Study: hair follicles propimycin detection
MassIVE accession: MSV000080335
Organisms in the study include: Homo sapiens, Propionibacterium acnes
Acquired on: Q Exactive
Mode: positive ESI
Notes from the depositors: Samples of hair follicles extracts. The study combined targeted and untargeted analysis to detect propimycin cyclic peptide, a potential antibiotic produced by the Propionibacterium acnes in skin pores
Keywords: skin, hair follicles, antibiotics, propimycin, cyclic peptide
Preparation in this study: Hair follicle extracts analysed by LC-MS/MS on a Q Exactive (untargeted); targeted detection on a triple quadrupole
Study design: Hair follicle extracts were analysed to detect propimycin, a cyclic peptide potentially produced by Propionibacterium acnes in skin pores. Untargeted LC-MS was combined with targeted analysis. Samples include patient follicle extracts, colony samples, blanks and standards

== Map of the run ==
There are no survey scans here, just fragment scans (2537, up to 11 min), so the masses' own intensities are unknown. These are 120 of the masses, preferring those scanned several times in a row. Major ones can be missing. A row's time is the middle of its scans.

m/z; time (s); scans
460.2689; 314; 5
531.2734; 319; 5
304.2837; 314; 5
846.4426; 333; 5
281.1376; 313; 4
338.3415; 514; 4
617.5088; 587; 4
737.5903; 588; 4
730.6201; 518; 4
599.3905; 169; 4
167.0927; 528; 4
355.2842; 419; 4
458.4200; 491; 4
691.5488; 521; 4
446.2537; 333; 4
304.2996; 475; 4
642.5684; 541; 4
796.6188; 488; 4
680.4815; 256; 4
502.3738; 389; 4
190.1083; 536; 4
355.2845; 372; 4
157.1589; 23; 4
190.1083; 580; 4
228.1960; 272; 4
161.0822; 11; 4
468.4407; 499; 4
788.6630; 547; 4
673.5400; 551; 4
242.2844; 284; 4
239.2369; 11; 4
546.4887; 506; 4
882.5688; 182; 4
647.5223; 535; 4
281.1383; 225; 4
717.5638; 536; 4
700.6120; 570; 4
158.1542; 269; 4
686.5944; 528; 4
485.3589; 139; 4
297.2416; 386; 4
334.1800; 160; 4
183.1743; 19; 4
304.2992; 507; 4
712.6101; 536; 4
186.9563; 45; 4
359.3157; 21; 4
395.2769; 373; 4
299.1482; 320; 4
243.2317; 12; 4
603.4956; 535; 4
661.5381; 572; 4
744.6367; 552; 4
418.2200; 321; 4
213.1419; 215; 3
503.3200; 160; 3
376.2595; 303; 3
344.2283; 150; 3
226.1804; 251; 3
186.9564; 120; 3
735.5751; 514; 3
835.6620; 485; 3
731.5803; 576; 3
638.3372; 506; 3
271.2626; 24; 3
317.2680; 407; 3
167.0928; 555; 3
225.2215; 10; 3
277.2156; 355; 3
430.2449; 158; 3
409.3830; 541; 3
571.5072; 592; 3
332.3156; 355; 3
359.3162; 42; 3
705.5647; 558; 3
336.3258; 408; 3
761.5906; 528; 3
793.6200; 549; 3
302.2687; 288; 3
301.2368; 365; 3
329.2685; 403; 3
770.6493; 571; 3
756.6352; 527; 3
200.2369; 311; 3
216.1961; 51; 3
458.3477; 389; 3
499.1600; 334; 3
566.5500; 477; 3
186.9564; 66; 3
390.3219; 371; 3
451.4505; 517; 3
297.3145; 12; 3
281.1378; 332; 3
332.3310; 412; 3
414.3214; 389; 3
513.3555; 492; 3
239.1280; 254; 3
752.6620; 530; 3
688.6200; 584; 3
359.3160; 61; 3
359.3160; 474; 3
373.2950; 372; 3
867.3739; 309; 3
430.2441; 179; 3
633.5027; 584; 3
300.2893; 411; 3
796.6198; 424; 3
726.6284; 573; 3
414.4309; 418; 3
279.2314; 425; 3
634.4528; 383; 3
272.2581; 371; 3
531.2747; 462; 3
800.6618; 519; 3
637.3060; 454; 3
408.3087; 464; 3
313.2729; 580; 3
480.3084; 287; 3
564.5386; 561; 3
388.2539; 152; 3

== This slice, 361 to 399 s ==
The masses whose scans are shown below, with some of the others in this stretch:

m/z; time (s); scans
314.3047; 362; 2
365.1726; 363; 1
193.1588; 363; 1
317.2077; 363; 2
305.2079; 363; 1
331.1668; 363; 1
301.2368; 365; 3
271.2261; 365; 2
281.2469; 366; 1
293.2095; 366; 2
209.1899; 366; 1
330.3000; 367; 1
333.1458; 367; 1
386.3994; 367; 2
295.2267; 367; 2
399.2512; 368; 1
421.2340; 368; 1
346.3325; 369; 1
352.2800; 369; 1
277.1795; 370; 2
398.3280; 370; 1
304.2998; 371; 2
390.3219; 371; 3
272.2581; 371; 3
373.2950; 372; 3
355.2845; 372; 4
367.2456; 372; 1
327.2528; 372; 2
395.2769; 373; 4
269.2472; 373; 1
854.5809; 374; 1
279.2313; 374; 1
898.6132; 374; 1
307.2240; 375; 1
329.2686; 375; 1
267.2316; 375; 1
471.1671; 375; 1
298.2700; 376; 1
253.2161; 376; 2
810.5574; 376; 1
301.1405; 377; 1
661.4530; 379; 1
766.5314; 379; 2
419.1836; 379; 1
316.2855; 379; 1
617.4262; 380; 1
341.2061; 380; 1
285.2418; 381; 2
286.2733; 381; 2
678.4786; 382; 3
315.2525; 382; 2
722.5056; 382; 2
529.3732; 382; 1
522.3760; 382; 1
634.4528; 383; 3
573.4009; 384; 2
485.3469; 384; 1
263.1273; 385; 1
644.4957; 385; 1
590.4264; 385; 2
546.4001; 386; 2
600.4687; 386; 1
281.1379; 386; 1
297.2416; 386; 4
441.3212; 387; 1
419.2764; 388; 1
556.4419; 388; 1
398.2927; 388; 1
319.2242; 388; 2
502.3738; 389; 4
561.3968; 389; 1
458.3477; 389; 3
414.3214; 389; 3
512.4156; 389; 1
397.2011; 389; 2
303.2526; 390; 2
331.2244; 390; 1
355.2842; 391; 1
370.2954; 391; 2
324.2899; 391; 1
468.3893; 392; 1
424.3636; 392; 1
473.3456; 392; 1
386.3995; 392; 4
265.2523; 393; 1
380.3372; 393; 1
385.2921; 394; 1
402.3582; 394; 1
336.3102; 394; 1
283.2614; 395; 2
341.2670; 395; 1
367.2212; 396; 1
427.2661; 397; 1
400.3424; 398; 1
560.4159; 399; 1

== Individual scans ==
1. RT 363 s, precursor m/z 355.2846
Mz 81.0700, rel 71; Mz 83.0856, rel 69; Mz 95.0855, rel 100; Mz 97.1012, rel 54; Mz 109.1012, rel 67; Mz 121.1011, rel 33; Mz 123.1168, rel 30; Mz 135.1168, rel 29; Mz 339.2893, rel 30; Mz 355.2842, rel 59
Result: Ion formula C21H39O4+; adduct and structure open. Estimated probability 0.97.
Peak assignments: 81.0700 C6H9+ | 83.0856 C6H11+ | 95.0855 C7H11+ | 97.1012 C7H13+ | 109.1012 C8H13+ | 355.2842 precursor

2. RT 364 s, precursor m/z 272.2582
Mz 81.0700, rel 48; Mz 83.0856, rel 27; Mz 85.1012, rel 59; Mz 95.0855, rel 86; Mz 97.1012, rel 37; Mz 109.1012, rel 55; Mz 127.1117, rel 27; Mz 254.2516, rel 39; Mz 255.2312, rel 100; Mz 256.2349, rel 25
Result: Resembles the [M+H]+ spectrum of Heptadecanoyl Ethanolamide (CCCCCCCCCCCCCCCCC(=O)NCCO, m/z 314.3054); the precursor differs by -C3H6. (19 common, 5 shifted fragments) So [M+H]+ of C16H33NO2. Treat the relationship as a lead only.
Peak assignments: 81.0700 C6H9+ | 83.0856 C6H11+ | 85.1012 C6H13+ | 95.0855 C7H11+ | 97.1012 C7H13+ | 109.1012 C8H13+ | 255.2312 C16H31O2+ (loss of NH3)

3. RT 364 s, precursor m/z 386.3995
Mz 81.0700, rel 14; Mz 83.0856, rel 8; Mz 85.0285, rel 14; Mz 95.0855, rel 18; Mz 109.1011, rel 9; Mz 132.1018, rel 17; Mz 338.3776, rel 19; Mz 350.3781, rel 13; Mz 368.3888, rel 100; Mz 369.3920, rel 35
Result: Ion C24H52NO2+, likely [M+H]+ of C24H51NO2; structure open. Estimated probability 0.94.
Peak assignments: 81.0700 C6H9+ | 83.0856 C6H11+ | 95.0855 C7H11+ | 109.1011 C8H13+ | 132.1018 C6H14NO2+ | 338.3776 C23H48N+ (loss of CH4O2) | 350.3781 C24H48N+ (loss of 2 H2O) | 368.3888 C24H50NO+ (loss of H2O)

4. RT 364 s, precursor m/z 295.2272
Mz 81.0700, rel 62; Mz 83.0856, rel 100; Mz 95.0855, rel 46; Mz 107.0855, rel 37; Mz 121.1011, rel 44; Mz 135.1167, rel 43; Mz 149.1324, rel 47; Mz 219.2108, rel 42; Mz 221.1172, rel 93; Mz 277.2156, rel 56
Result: Ion formula C18H31O3+; adduct and structure open. Estimated probability 0.99.
Peak assignments: 81.0700 C6H9+ | 83.0856 C6H11+ | 95.0855 C7H11+ | 107.0855 C8H11+ | 149.1324 C11H17+ | 219.2108 C16H27+ (loss of C2H4O3) | 277.2156 C18H29O2+ (loss of H2O)

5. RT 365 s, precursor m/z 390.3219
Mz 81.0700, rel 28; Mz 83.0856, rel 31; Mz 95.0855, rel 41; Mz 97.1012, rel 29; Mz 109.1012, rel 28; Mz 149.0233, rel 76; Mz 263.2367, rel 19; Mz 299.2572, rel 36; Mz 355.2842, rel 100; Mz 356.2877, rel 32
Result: Ion C21H44NO5+, likely [M+NH4]+ of C21H40O5; structure open. Estimated probability 0.95.
Peak assignments: 81.0700 C6H9+ | 83.0856 C6H11+ | 95.0855 C7H11+ | 97.1012 C7H13+ | 109.1012 C8H13+ | 263.2367 C18H31O+ | 299.2572 C18H35O3+ (loss of C3H9NO2) | 355.2842 C21H39O4+ (loss of H2O + NH3)

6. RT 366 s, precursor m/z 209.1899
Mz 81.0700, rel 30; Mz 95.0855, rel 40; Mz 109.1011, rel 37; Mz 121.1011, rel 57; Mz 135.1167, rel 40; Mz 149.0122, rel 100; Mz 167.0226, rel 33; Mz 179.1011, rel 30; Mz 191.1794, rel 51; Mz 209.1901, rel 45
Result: Ion C14H25O+, likely [M+H]+ of C14H24O; structure open. Estimated probability 0.84.
Peak assignments: 81.0700 C6H9+ | 95.0855 C7H11+ | 109.1011 C8H13+ | 191.1794 C14H23+ (loss of H2O) | 209.1901 precursor

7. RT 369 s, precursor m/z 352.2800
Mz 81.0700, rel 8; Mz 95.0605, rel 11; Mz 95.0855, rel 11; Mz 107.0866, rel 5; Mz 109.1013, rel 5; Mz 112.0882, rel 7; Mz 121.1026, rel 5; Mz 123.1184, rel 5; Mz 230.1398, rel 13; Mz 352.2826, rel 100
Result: Ion formula probably C19H39NNaO3+. This ion alone may not settle the call.

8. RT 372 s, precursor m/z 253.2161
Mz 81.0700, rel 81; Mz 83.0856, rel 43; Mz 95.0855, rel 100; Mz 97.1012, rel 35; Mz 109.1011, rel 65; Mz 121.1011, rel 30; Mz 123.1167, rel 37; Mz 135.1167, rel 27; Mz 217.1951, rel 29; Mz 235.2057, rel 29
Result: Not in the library, but it fragments like FA 20:2 offset by -56.0626 = -C4H8. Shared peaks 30, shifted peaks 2. So [M+H]+ of C16H28O2. Most simply C4H8 fewer (shorter chain), position undetermined. Treat the relationship as a lead only.
Peak assignments: 81.0700 C6H9+ | 83.0856 C6H11+ | 95.0855 C7H11+ | 97.1012 C7H13+ | 109.1011 C8H13+ | 217.1951 C16H25+ (loss of 2 H2O) | 235.2057 C16H27O+ (loss of H2O)

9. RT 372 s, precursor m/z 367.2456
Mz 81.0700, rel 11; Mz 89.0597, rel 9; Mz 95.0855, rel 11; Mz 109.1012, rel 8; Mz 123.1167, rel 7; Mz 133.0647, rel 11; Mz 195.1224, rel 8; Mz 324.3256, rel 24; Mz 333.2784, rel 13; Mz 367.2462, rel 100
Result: Fragments with one fitting formula: 109.1012 C8H13+, 95.0855 C7H11+, 89.0597 C4H9O2+, 81.0700 C6H9+. No formula scored well. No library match.

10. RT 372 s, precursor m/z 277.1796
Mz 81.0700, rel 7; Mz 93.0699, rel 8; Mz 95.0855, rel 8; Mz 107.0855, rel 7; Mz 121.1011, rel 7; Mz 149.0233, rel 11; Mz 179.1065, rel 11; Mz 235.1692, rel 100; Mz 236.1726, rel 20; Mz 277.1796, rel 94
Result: Ion formula C17H25O3+; adduct and structure open. Estimated probability 0.95.
Peak assignments: 81.0700 C6H9+ | 93.0699 C7H9+ | 95.0855 C7H11+ | 107.0855 C8H11+ | 149.0233 C8H5O3+ | 179.1065 C11H15O2+ (loss of C6H10O) | 235.1692 C15H23O2+ (loss of C2H2O) | 277.1796 precursor

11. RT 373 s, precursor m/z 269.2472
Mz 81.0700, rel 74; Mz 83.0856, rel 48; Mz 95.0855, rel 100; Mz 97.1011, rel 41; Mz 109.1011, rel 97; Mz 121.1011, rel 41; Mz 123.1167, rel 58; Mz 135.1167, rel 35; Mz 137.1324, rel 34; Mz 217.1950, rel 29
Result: Ion formula C17H33O2+; adduct and structure open. Estimated probability 1.00.
Peak assignments: 81.0700 C6H9+ | 83.0856 C6H11+ | 95.0855 C7H11+ | 97.1011 C7H13+ | 109.1011 C8H13+ | 137.1324 C10H17+ | 217.1950 C16H25+

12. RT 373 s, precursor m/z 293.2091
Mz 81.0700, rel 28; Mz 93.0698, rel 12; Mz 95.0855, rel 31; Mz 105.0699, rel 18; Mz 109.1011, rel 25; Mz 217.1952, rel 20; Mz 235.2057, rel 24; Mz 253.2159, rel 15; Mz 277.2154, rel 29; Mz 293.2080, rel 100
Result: Fragments with one fitting formula: 109.1011 C8H13+, 95.0855 C7H11+, 93.0698 C7H9+, 81.0700 C6H9+. No formula scored well. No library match. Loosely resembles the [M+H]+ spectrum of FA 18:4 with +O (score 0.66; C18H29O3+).

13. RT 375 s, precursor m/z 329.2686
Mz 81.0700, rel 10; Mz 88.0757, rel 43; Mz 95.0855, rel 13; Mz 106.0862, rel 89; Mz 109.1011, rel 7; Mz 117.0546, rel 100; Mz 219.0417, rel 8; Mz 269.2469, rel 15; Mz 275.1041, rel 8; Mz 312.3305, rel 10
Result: Ion formula probably C19H37O4+.

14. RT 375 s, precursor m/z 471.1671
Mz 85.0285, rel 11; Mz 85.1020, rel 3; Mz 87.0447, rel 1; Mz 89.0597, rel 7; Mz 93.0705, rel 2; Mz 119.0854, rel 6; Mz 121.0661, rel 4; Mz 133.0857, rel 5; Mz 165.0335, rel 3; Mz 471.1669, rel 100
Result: Fragments with one fitting formula: 119.0854 C9H11+, 93.0705 C7H9+, 89.0597 C4H9O2+, 87.0447 C4H7O2+, 85.1020 C6H13+, 85.0285 C4H5O2+. No formula scored well. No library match.

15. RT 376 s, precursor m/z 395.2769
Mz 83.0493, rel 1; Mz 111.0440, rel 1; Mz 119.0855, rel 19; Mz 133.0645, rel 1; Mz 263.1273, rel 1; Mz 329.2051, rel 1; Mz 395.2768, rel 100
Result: Appears at about the same time as scan 5, and the two masses fit one molecule, C21H40O5, as [M+NH4]+ there and [M+Na]+ here. A weak lead: MG 18:1;O, C21H40O5, [M+Na]+. This ion alone may not settle the call. Estimated probability 0.64.
Peak assignments: 119.0855 C9H11+ | 395.2768 precursor

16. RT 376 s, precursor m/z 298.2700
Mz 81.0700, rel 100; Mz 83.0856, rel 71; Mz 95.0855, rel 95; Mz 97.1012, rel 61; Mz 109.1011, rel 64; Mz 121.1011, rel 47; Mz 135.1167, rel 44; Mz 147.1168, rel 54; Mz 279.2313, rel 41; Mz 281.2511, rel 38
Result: Fragments with one fitting formula: 97.1012 C7H13+, 95.0855 C7H11+, 83.0856 C6H11+, 81.0700 C6H9+. No formula scored well. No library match.

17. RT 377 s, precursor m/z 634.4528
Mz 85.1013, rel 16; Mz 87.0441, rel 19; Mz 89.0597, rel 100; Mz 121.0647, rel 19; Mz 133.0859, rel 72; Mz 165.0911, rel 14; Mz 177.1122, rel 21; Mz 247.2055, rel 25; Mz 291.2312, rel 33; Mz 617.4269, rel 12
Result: Nonoxynol-9, C33H60O10, [M+NH4]+, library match (level 2). SMILES CCCCCCCCCc1ccc(OCCOCCOCCOCCOCCOCCOCCOCCOCCO)cc1.
Peak assignments: 85.1013 C6H13+ | 87.0441 C4H7O2+ | 89.0597 C4H9O2+ | 121.0647 C8H9O+ | 133.0859 C6H13O3+ | 165.0911 C10H13O2+ | 177.1122 C8H17O4+ | 247.2055 C17H27O+ | 291.2312 C19H31O2+ | 617.4269 C33H61O10+ (loss of NH3)

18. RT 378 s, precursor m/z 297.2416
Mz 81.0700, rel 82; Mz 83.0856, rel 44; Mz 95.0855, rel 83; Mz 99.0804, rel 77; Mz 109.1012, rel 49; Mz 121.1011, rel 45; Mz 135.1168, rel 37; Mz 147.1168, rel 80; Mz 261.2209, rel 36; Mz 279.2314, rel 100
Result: Ion formula C18H33O3+; adduct and structure open. Estimated probability 1.00.
Peak assignments: 81.0700 C6H9+ | 83.0856 C6H11+ | 95.0855 C7H11+ | 99.0804 C6H11O+ | 109.1012 C8H13+ | 147.1168 C11H15+ | 261.2209 C18H29O+ (loss of 2 H2O) | 279.2314 C18H31O2+ (loss of H2O)

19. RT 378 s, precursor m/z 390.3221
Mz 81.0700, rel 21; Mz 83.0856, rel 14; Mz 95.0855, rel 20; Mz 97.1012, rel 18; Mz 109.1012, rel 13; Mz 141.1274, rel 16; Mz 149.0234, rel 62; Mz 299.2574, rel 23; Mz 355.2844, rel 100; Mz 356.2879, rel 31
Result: Appears at about the same time as scan 15, and together they fit one molecule, C21H40O5, as [M+Na]+ there and [M+NH4]+ here. The ion is then C21H44NO5+.
Peak assignments: 81.0700 C6H9+ | 83.0856 C6H11+ | 95.0855 C7H11+ | 97.1012 C7H13+ | 109.1012 C8H13+ | 141.1274 C9H17O+ | 299.2574 C18H35O3+ (loss of C3H9NO2) | 355.2844 C21H39O4+ (loss of H2O + NH3)

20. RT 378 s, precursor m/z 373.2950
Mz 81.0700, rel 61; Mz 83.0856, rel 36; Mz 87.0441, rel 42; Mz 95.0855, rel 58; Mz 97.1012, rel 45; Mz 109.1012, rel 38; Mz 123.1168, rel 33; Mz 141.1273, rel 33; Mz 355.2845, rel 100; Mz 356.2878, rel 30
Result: Elutes with scan 15, and the two masses fit one molecule, C21H40O5, as [M+Na]+ there and [M+H]+ here. The ion is then C21H41O5+.
Peak assignments: 81.0700 C6H9+ | 83.0856 C6H11+ | 87.0441 C4H7O2+ | 95.0855 C7H11+ | 97.1012 C7H13+ | 109.1012 C8H13+ | 141.1273 C9H17O+ | 355.2845 C21H39O4+ (loss of H2O)

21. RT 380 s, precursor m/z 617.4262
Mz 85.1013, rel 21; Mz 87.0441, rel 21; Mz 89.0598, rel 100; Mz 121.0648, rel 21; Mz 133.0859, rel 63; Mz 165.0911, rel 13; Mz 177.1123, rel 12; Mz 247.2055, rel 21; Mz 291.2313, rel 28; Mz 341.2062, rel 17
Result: Appears at about the same time as scan 17, and together they fit one molecule, C33H60O10, as [M+NH4]+ there and [M+H]+ here. [M+H]+ of C33H60O10, probably Nonoxynol-9, CCCCCCCCCc1ccc(OCCOCCOCCOCCOCCOCCOCCOCCOCCO)cc1. Estimated probability 0.72.
Peak assignments: 85.1013 C6H13+ | 87.0441 C4H7O2+ | 89.0598 C4H9O2+ | 121.0648 C8H9O+ | 133.0859 C6H13O3+ | 165.0911 C10H13O2+ | 177.1123 C8H17O4+ | 247.2055 C17H27O+ | 291.2313 C19H31O2+
Chance of each structure for C33H60O10 [M+H]+: Nonoxynol-9, CCCCCCCCCc1ccc(OCCOCCOCCOCCOCCOCCOCCOCCOCCO)cc1 0.72 | CCC(C)CC(C)(CC)c1ccc(OCCOCCOCCOCCOCCOCCOCCOCCOCCO)cc1 0.04 | something else 0.24

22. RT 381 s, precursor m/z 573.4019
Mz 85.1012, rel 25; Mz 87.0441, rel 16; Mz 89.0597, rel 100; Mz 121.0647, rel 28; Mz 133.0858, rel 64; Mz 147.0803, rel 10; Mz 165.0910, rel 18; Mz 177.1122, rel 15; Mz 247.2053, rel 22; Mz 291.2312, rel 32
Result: Tentatively CCCCCCCCCc1ccc(OCCOCCOCCOCCOCCOCCOCCOCCO)cc1 or a related isomer (C31H56O9, [M+H]+). Estimated probability 0.52. Class: Phenol ethers.
Peak assignments: 85.1012 C6H13+ | 87.0441 C4H7O2+ | 121.0647 C8H9O+ | 147.0803 C10H11O+ | 165.0910 C10H13O2+ | 247.2053 C17H27O+ | 291.2312 C19H31O2+
Chance of each structure for C31H56O9 [M+H]+: CCCCCCCCCc1ccc(OCCOCCOCCOCCOCCOCCOCCOCCO)cc1 0.25 | CCCCCCC(C)(C)c1ccc(OCCOCCOCCOCCOCCOCCOCCOCCO)cc1 0.06 | CCC(C)CCC(CC)c1ccc(OCCOCCOCCOCCOCCOCCOCCOCCO)cc1 0.03 | something else 0.66

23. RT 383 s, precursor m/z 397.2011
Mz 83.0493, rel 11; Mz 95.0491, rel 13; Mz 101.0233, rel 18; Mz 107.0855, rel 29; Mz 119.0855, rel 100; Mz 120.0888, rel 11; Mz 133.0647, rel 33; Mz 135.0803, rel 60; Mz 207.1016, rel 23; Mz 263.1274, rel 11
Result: Ion formula probably C24H29O5+. Estimated probability 0.74.
Peak assignments: 83.0493 C5H7O+ | 95.0491 C6H7O+ | 101.0233 C4H5O3+ | 107.0855 C8H11+ | 119.0855 C9H11+ | 133.0647 C9H9O+ | 135.0803 C9H11O+ | 207.1016 C12H15O3+ | 263.1274 C15H19O4+

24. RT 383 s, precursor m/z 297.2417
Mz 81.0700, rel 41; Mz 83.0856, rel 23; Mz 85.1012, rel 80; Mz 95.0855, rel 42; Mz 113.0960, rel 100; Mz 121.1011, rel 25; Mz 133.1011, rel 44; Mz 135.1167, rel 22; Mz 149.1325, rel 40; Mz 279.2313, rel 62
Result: Ion formula C18H33O3+; adduct and structure open. Estimated probability 1.00.
Peak assignments: 81.0700 C6H9+ | 83.0856 C6H11+ | 85.1012 C6H13+ | 95.0855 C7H11+ | 113.0960 C7H13O+ | 133.1011 C10H13+ | 149.1325 C11H17+ | 279.2313 C18H31O2+ (loss of H2O)

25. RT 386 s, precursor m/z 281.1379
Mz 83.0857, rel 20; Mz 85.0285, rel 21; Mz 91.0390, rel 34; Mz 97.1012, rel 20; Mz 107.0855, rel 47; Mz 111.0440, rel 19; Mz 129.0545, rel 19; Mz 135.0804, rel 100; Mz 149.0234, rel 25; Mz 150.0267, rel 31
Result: Ion formula C15H21O5+; adduct and structure open. Estimated probability 0.99.
Peak assignments: 83.0857 C6H11+ | 85.0285 C4H5O2+ | 91.0390 C3H7O3+ | 97.1012 C7H13+ | 107.0855 C8H11+ | 111.0440 C6H7O2+ | 129.0545 C6H9O3+ | 135.0804 C9H11O+ | 149.0234 C8H5O3+

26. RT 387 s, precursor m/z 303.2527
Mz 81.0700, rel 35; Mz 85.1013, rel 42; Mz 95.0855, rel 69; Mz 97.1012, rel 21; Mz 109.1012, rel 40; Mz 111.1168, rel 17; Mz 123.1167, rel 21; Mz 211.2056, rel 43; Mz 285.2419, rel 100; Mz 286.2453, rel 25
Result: [M+H]+ of C17H34O4. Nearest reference: MG 14:0; the fit is partial.
Peak assignments: 81.0700 C6H9+ | 85.1013 C6H13+ | 95.0855 C7H11+ | 97.1012 C7H13+ | 109.1012 C8H13+ | 111.1168 C8H15+ | 211.2056 C14H27O+ (loss of C3H8O3) | 285.2419 C17H33O3+ (loss of H2O)

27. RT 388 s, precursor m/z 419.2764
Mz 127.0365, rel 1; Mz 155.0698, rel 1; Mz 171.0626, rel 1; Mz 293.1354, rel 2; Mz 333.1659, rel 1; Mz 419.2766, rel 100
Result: Ion formula probably C23H40NaO5+. This scan alone may not settle the call. Estimated probability 0.80.
Peak assignments: 127.0365 C4H8NaO3+ | 155.0698 C8H11O3+ | 171.0626 C6H12NaO4+ | 293.1354 C14H22NaO5+ | 333.1659 C17H26NaO5+ (loss of C6H14) | 419.2766 precursor
Chance of each structure for C23H40O5 [M+Na]+: Pimilprost, CCCCC(C)CC(O)C=CC1C(O)CC2CC(CCOCC(=O)OC)CC21 0.30 | something else 0.70

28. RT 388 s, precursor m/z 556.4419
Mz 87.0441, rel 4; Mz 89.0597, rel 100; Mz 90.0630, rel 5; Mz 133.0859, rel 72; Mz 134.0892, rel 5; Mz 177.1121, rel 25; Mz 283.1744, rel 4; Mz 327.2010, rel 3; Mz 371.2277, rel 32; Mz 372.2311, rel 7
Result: Likely Octaethylene glycol monododecyl ether, CCCCCCCCCCCCOCCOCCOCCOCCOCCOCCOCCOCCO or a close isomer (C28H58O9, [M+NH4]+). Estimated probability 0.74. Class: Organooxygen compounds.
Peak assignments: 87.0441 C4H7O2+ | 89.0597 C4H9O2+ | 133.0859 C6H13O3+ | 177.1121 C8H17O4+ | 371.2277 C16H35O9+

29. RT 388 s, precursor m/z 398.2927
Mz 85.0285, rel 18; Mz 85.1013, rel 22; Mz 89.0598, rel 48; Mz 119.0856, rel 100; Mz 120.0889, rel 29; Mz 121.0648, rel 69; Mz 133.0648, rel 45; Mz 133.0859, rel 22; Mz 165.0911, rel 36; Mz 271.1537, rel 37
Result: Fragments with one fitting formula: 119.0856 C9H11+, 89.0598 C4H9O2+, 85.1013 C6H13+, 85.0285 C4H5O2+. No formula scored well. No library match.

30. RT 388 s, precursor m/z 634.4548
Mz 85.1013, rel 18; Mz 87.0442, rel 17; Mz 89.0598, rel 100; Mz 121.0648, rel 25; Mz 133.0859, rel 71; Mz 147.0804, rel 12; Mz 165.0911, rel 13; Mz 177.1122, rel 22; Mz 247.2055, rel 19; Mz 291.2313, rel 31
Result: [M+NH4]+, C33H60O10, CCCCCCCCCc1ccc(OCCOCCOCCOCCOCCOCCOCCOCCOCCO)cc1, Nonoxynol-9 [level 2].
Peak assignments: 85.1013 C6H13+ | 87.0442 C4H7O2+ | 89.0598 C4H9O2+ | 121.0648 C8H9O+ | 133.0859 C6H13O3+ | 147.0804 C10H11O+ | 165.0911 C10H13O2+ | 177.1122 C8H17O4+ | 247.2055 C17H27O+ | 291.2313 C19H31O2+

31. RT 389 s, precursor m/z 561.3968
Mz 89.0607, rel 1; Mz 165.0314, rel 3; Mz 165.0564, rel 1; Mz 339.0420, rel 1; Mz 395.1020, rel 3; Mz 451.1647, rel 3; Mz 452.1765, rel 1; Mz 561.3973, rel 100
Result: Comes out with scan 28, and together they fit one molecule, C28H58O9, as [M+NH4]+ there and [M+Na]+ here. That would make the ion C28H58NaO9+.

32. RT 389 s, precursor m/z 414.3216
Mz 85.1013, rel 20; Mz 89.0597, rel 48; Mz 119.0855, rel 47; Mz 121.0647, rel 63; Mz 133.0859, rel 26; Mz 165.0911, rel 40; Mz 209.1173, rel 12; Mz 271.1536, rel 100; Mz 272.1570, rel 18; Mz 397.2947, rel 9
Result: Ion C23H44NO5+, likely [M+NH4]+ of C23H40O5; structure open. Estimated probability 0.97.
Peak assignments: 85.1013 C6H13+ | 119.0855 C9H11+ | 121.0647 C8H9O+ | 165.0911 C10H13O2+ | 209.1173 C12H17O3+ | 271.1536 C14H23O5+ | 397.2947 C23H41O5+ (loss of NH3)
Chance of each structure for C23H40O5 [M+NH4]+: nonoxynol 4, CCCCCCCCCc1ccc(OCCOCCOCCOCCO)cc1 0.08 | CCCCCCC(C)(C)c1ccc(OCCOCCOCCOCCO)cc1 0.05 | something else 0.87

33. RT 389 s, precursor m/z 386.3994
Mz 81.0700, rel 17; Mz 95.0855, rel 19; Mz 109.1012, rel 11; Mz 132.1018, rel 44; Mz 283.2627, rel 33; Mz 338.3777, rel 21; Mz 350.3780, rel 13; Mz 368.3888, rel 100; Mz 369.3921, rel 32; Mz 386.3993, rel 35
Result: Ion formula probably C24H52NO2+. Estimated probability 0.70.
Peak assignments: 81.0700 C6H9+ | 95.0855 C7H11+ | 109.1012 C8H13+ | 132.1018 C6H14NO2+ | 338.3777 C23H48N+ (loss of CH4O2) | 350.3780 C24H48N+ (loss of 2 H2O) | 368.3888 C24H50NO+ (loss of H2O) | 386.3993 precursor

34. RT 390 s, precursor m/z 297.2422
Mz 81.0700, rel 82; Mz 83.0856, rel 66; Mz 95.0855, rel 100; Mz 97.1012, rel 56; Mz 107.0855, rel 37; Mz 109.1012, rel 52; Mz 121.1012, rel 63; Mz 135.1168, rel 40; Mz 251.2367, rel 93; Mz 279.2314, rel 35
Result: Ion formula C18H33O3+; adduct and structure open. Estimated probability 1.00.
Peak assignments: 81.0700 C6H9+ | 83.0856 C6H11+ | 95.0855 C7H11+ | 97.1012 C7H13+ | 107.0855 C8H11+ | 109.1012 C8H13+ | 251.2367 C17H31O+ (loss of CH2O2) | 279.2314 C18H31O2+ (loss of H2O)

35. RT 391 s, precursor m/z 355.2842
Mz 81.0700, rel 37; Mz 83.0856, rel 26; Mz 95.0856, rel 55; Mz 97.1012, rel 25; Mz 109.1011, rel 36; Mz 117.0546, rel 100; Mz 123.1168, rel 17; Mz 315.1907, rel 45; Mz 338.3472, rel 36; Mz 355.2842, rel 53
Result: Ion formula C21H39O4+; adduct and structure open. Estimated probability 0.99.
Peak assignments: 81.0700 C6H9+ | 83.0856 C6H11+ | 95.0856 C7H11+ | 97.1012 C7H13+ | 109.1011 C8H13+ | 117.0546 C5H9O3+ | 355.2842 precursor

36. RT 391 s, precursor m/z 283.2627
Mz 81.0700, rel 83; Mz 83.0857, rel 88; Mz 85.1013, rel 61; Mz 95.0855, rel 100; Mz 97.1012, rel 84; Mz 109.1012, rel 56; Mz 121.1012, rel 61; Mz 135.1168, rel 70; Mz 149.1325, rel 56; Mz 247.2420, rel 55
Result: [M+H]+ of C18H34O2. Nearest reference: FA 18:1; the fit is partial. Double-bond position and branching are not determined.
Peak assignments: 95.0855 C7H11+ | 97.1012 C7H13+ | 109.1012 C8H13+ | 149.1325 C11H17+ | 247.2420 C18H31+ (loss of 2 H2O)

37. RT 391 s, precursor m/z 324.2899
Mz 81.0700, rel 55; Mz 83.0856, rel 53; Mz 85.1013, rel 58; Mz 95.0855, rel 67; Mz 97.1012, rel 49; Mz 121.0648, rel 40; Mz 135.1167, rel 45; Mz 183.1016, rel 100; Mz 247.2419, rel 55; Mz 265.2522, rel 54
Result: Ion formula C20H38NO2+; adduct and structure open. Estimated probability 1.00.
Peak assignments: 81.0700 C6H9+ | 83.0856 C6H11+ | 85.1013 C6H13+ | 95.0855 C7H11+ | 97.1012 C7H13+ | 121.0648 C8H9O+ | 247.2419 C18H31+ (loss of C2H7NO2) | 265.2522 C18H33O+ (loss of C2H5NO)

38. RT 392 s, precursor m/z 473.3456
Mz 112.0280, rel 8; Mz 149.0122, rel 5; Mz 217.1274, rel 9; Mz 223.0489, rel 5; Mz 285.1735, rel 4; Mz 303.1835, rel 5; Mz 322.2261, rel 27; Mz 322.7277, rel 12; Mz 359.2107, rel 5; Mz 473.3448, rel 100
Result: Ion formula probably C24H50NaO7+. This ion alone may not settle the call.

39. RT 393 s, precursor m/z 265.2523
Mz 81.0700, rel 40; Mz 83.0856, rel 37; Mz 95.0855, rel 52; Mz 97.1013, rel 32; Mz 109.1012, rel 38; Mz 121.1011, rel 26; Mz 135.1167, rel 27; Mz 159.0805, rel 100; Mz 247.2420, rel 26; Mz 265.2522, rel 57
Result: Ion formula C18H33O+; adduct and structure open. Estimated probability 1.00.
Peak assignments: 81.0700 C6H9+ | 83.0856 C6H11+ | 95.0855 C7H11+ | 97.1013 C7H13+ | 109.1012 C8H13+ | 247.2420 C18H31+ (loss of H2O) | 265.2522 precursor

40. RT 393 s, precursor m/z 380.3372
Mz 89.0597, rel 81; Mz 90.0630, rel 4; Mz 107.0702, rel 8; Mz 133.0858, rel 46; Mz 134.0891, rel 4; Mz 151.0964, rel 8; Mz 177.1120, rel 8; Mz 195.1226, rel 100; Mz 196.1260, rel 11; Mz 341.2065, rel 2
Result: Tentatively 3,6,9,12-Tetraoxatetracosan-1-ol, CCCCCCCCCCCCOCCOCCOCCOCCO or a related isomer (C20H42O5, [M+NH4]+). Estimated probability 0.69.
Peak assignments: 107.0702 C4H11O3+ | 151.0964 C6H15O4+ | 195.1226 C8H19O5+

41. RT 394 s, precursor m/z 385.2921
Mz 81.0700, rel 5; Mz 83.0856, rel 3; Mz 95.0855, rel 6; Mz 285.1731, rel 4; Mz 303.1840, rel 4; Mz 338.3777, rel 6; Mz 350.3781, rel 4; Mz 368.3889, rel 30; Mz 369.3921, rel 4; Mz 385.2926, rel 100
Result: Elutes with scan 40, and the two masses fit one molecule, C20H42O5, as [M+NH4]+ there and [M+Na]+ here. That would make the ion C20H42NaO5+.

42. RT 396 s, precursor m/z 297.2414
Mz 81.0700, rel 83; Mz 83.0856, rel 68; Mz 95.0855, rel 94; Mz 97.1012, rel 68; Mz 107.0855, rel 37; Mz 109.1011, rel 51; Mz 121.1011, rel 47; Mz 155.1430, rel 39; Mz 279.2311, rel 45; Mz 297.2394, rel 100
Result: C18H32O3, [M+H]+: FA 18:2;O or an isomer (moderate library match).
Peak assignments: 81.0700 C6H9+ | 83.0856 C6H11+ | 95.0855 C7H11+ | 97.1012 C7H13+ | 107.0855 C8H11+ | 109.1011 C8H13+ | 279.2311 C18H31O2+ (loss of H2O) | 297.2394 precursor

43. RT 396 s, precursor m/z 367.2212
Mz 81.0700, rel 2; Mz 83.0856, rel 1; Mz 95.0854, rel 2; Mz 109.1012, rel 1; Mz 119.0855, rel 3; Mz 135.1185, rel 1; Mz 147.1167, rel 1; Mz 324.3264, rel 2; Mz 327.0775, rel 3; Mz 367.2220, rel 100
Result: Fragments with one fitting formula: 147.1167 C11H15+, 119.0855 C9H11+, 109.1012 C8H13+, 95.0854 C7H11+, 83.0856 C6H11+, 81.0700 C6H9+. No formula scored well. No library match.

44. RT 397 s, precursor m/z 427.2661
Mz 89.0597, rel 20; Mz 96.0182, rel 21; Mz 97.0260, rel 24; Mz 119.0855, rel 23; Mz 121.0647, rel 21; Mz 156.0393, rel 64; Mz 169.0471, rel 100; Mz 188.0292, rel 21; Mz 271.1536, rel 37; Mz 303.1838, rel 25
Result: Fragments with one fitting formula: 119.0855 C9H11+, 89.0597 C4H9O2+. Formula candidates: C21H40NaO7+, score 0.09. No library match.

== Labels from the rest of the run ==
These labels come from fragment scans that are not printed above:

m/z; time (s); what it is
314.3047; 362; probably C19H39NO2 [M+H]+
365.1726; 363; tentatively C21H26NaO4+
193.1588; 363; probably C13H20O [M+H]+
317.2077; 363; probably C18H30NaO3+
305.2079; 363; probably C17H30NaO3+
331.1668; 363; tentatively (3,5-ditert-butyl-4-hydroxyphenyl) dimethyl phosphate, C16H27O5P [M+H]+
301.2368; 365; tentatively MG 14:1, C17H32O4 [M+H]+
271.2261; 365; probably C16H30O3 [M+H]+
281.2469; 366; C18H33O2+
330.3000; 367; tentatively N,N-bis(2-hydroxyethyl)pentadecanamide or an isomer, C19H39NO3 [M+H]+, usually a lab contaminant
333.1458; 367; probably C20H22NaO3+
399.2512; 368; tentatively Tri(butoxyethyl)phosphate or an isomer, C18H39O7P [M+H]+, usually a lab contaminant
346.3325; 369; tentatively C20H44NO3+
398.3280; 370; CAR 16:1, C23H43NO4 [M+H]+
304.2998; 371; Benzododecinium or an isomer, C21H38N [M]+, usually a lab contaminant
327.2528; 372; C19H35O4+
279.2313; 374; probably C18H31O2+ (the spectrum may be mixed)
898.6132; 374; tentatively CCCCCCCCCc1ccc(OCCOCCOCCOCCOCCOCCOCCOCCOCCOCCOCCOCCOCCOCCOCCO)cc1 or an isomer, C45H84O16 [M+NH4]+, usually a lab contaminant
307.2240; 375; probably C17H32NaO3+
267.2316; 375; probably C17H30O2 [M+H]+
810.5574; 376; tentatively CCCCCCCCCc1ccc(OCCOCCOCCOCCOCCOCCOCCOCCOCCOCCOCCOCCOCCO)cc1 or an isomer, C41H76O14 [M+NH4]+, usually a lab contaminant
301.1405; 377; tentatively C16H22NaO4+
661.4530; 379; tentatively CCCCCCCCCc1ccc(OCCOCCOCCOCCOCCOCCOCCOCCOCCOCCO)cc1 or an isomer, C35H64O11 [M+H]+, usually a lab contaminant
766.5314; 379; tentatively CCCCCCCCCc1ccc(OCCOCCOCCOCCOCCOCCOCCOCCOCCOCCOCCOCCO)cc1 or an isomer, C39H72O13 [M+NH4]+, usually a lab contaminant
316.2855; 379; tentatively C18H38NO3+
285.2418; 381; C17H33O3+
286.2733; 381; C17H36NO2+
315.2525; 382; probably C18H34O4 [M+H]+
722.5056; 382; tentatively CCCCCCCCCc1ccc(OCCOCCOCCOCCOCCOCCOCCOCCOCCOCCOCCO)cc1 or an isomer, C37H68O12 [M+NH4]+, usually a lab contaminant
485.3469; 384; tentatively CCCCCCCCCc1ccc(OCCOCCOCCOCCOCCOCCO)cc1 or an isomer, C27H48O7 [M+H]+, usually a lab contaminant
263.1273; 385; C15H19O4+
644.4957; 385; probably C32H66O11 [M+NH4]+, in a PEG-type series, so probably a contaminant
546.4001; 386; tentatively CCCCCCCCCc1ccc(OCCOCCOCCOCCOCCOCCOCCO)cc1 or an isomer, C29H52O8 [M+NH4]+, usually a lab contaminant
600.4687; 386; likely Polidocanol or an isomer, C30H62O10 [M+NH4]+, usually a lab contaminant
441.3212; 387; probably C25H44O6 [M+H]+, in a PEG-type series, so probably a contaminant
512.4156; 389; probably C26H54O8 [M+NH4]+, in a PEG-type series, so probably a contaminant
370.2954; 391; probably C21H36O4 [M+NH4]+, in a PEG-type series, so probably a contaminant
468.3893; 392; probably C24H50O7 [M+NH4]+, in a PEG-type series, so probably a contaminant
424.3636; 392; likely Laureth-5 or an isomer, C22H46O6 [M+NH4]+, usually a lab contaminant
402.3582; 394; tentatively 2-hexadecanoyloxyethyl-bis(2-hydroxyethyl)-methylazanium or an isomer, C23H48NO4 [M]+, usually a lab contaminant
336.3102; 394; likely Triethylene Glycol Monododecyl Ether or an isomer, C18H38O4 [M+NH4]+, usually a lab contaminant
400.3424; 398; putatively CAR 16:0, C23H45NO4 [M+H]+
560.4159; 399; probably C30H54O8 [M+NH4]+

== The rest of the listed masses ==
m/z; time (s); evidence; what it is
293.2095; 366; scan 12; no label
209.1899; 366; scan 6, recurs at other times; probably C14H24O [M+H]+ (perhaps background, or a peak's tail)
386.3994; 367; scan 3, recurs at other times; probably C24H51NO2 [M+H]+ (perhaps background, or a peak's tail)
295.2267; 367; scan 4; C18H31O3+
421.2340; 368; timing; probably [M+Na]+ of the molecule that gives 399.2512 (tentatively Tri(butoxyethyl)phosphate or an isomer), usually a lab contaminant
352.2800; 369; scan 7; tentatively C19H39NNaO3+
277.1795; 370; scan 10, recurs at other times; C17H25O3+ (perhaps background, or a peak's tail)
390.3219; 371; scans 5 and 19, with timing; probably [M+NH4]+ of the molecule that gives 395.2769 (tentatively MG 18:1;O)
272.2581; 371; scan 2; probably C16H33NO2 [M+H]+
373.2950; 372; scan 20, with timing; probably [M+H]+ of the molecule that gives 395.2769 (tentatively MG 18:1;O)
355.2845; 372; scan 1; C21H39O4+
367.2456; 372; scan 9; no label
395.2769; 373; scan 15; tentatively MG 18:1;O, C21H40O5 [M+Na]+
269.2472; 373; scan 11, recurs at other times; C17H33O2+ (perhaps background, or a peak's tail)
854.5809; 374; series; likely an ethoxylated polymer, one of a series with steps of C2H4O
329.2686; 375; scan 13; tentatively C19H37O4+
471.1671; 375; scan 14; no label
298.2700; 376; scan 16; no label
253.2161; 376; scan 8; probably C16H28O2 [M+H]+
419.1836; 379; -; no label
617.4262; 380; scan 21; likely Nonoxynol-9, C33H60O10 [M+H]+, usually a lab contaminant
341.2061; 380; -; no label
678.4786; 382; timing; probably [M+NH4]+ of the molecule that gives 661.4530 (C35H64O11), usually a lab contaminant
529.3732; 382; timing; probably [M+H]+ of the molecule that gives 546.4001 (tentatively CCCCCCCCCc1ccc(OCCOCCOCCOCCOCCOCCOCCO)cc1 or an isomer), usually a lab contaminant
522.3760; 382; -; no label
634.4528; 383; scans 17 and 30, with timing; probably [M+NH4]+ of the molecule that gives 617.4262 (likely Nonoxynol-9), usually a lab contaminant
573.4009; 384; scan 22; tentatively CCCCCCCCCc1ccc(OCCOCCOCCOCCOCCOCCOCCOCCO)cc1 or an isomer, C31H56O9 [M+H]+, usually a lab contaminant
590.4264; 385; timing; probably [M+NH4]+ of the molecule that gives 573.4009 (tentatively CCCCCCCCCc1ccc(OCCOCCOCCOCCOCCOCCOCCOCCO)cc1 or an isomer), usually a lab contaminant
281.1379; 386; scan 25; C15H21O5+
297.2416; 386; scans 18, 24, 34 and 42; tentatively FA 18:2;O or an isomer, C18H32O3 [M+H]+
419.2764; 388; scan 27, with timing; probably [M+Na]+ of the molecule that gives 414.3214 (C23H40O5), in a PEG-type series, so probably a contaminant
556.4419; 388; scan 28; likely Octaethylene glycol monododecyl ether or an isomer, C28H58O9 [M+NH4]+, usually a lab contaminant
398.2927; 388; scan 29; no label
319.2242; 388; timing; probably [M+Na]+ of the molecule that gives 297.2416 (tentatively FA 18:2;O or an isomer)
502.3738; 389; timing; probably [M+NH4]+ of the molecule that gives 485.3469 (tentatively CCCCCCCCCc1ccc(OCCOCCOCCOCCOCCOCCO)cc1 or an isomer), usually a lab contaminant
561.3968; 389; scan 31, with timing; probably [M+Na]+ of the molecule that gives 556.4419 (likely Octaethylene glycol monododecyl ether or an isomer), usually a lab contaminant
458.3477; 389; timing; probably [M+NH4]+ of the molecule that gives 441.3212 (C25H44O6), in a PEG-type series, so probably a contaminant
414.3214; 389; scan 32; probably C23H40O5 [M+NH4]+, in a PEG-type series, so probably a contaminant
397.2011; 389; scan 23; tentatively C24H29O5+
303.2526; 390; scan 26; tentatively MG 14:0 or an isomer, C17H34O4 [M+H]+
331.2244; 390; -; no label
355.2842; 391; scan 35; C21H39O4+
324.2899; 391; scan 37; C20H38NO2+
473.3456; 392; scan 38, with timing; probably [M+Na]+ of the molecule that gives 468.3893 (C24H50O7), in a PEG-type series, so probably a contaminant
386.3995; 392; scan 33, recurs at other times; tentatively C24H52NO2+ (perhaps background, or a peak's tail)
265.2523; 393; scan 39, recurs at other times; C18H33O+ (perhaps background, or a peak's tail)
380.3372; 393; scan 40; tentatively 3,6,9,12-Tetraoxatetracosan-1-ol or an isomer, C20H42O5 [M+NH4]+, usually a lab contaminant
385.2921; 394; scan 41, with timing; probably [M+Na]+ of the molecule that gives 380.3372 (tentatively 3,6,9,12-Tetraoxatetracosan-1-ol or an isomer), usually a lab contaminant
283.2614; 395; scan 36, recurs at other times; tentatively FA 18:1 or an isomer, C18H34O2 [M+H]+ (perhaps background, or a peak's tail)
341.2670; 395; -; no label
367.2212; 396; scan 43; no label
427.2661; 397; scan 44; no label

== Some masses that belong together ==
- At 368 s, 2 masses probably come from one molecule, tentatively Tri(butoxyethyl)phosphate or an isomer (C18H39O7P), usually a lab contaminant: 399.2512 [M+H]+ and 421.2340 [M+Na]+.
- At 373 s, 3 masses probably come from one molecule, tentatively MG 18:1;O (C21H40O5): 395.2769 [M+Na]+, 373.2950 [M+H]+ and 390.3219 [M+NH4]+.
- At 379 s, 2 masses probably come from one molecule, tentatively CCCCCCCCCc1ccc(OCCOCCOCCOCCOCCOCCOCCOCCOCCOCCO)cc1 or an isomer (C35H64O11), usually a lab contaminant: 661.4530 [M+H]+ and 678.4786 [M+NH4]+.
- At 380 s, 2 masses probably come from one molecule, likely Nonoxynol-9 (C33H60O10), usually a lab contaminant: 617.4262 [M+H]+ and 634.4528 [M+NH4]+.
- At 384 s, 2 masses probably come from one molecule, tentatively CCCCCCCCCc1ccc(OCCOCCOCCOCCOCCOCCOCCOCCO)cc1 or an isomer (C31H56O9), usually a lab contaminant: 573.4009 [M+H]+ and 590.4264 [M+NH4]+.
- At 384 s, 2 masses probably come from one molecule, tentatively CCCCCCCCCc1ccc(OCCOCCOCCOCCOCCOCCO)cc1 or an isomer (C27H48O7), usually a lab contaminant: 485.3469 [M+H]+ and 502.3738 [M+NH4]+.
- At 386 s, 2 masses probably come from one molecule, tentatively CCCCCCCCCc1ccc(OCCOCCOCCOCCOCCOCCOCCO)cc1 or an isomer (C29H52O8), usually a lab contaminant: 546.4001 [M+NH4]+ and 529.3732 [M+H]+.
- At 386 s, 2 masses probably come from one molecule, tentatively FA 18:2;O or an isomer (C18H32O3): 297.2416 [M+H]+ and 319.2242 [M+Na]+.
- At 387 s, 2 masses probably come from one molecule, C25H44O6, in a PEG-type series, so probably a contaminant: 441.3212 [M+H]+ and 458.3477 [M+NH4]+.
- At 388 s, 2 masses probably come from one molecule, likely Octaethylene glycol monododecyl ether or an isomer (C28H58O9), usually a lab contaminant: 556.4419 [M+NH4]+ and 561.3968 [M+Na]+.
- At 389 s, 2 masses probably come from one molecule, C23H40O5, in a PEG-type series, so probably a contaminant: 414.3214 [M+NH4]+ and 419.2764 [M+Na]+.
- At 392 s, 2 masses probably come from one molecule, C24H50O7, in a PEG-type series, so probably a contaminant: 468.3893 [M+NH4]+ and 473.3456 [M+Na]+.
- At 393 s, 2 masses probably come from one molecule, tentatively 3,6,9,12-Tetraoxatetracosan-1-ol or an isomer (C20H42O5), usually a lab contaminant: 380.3372 [M+NH4]+ and 385.2921 [M+Na]+.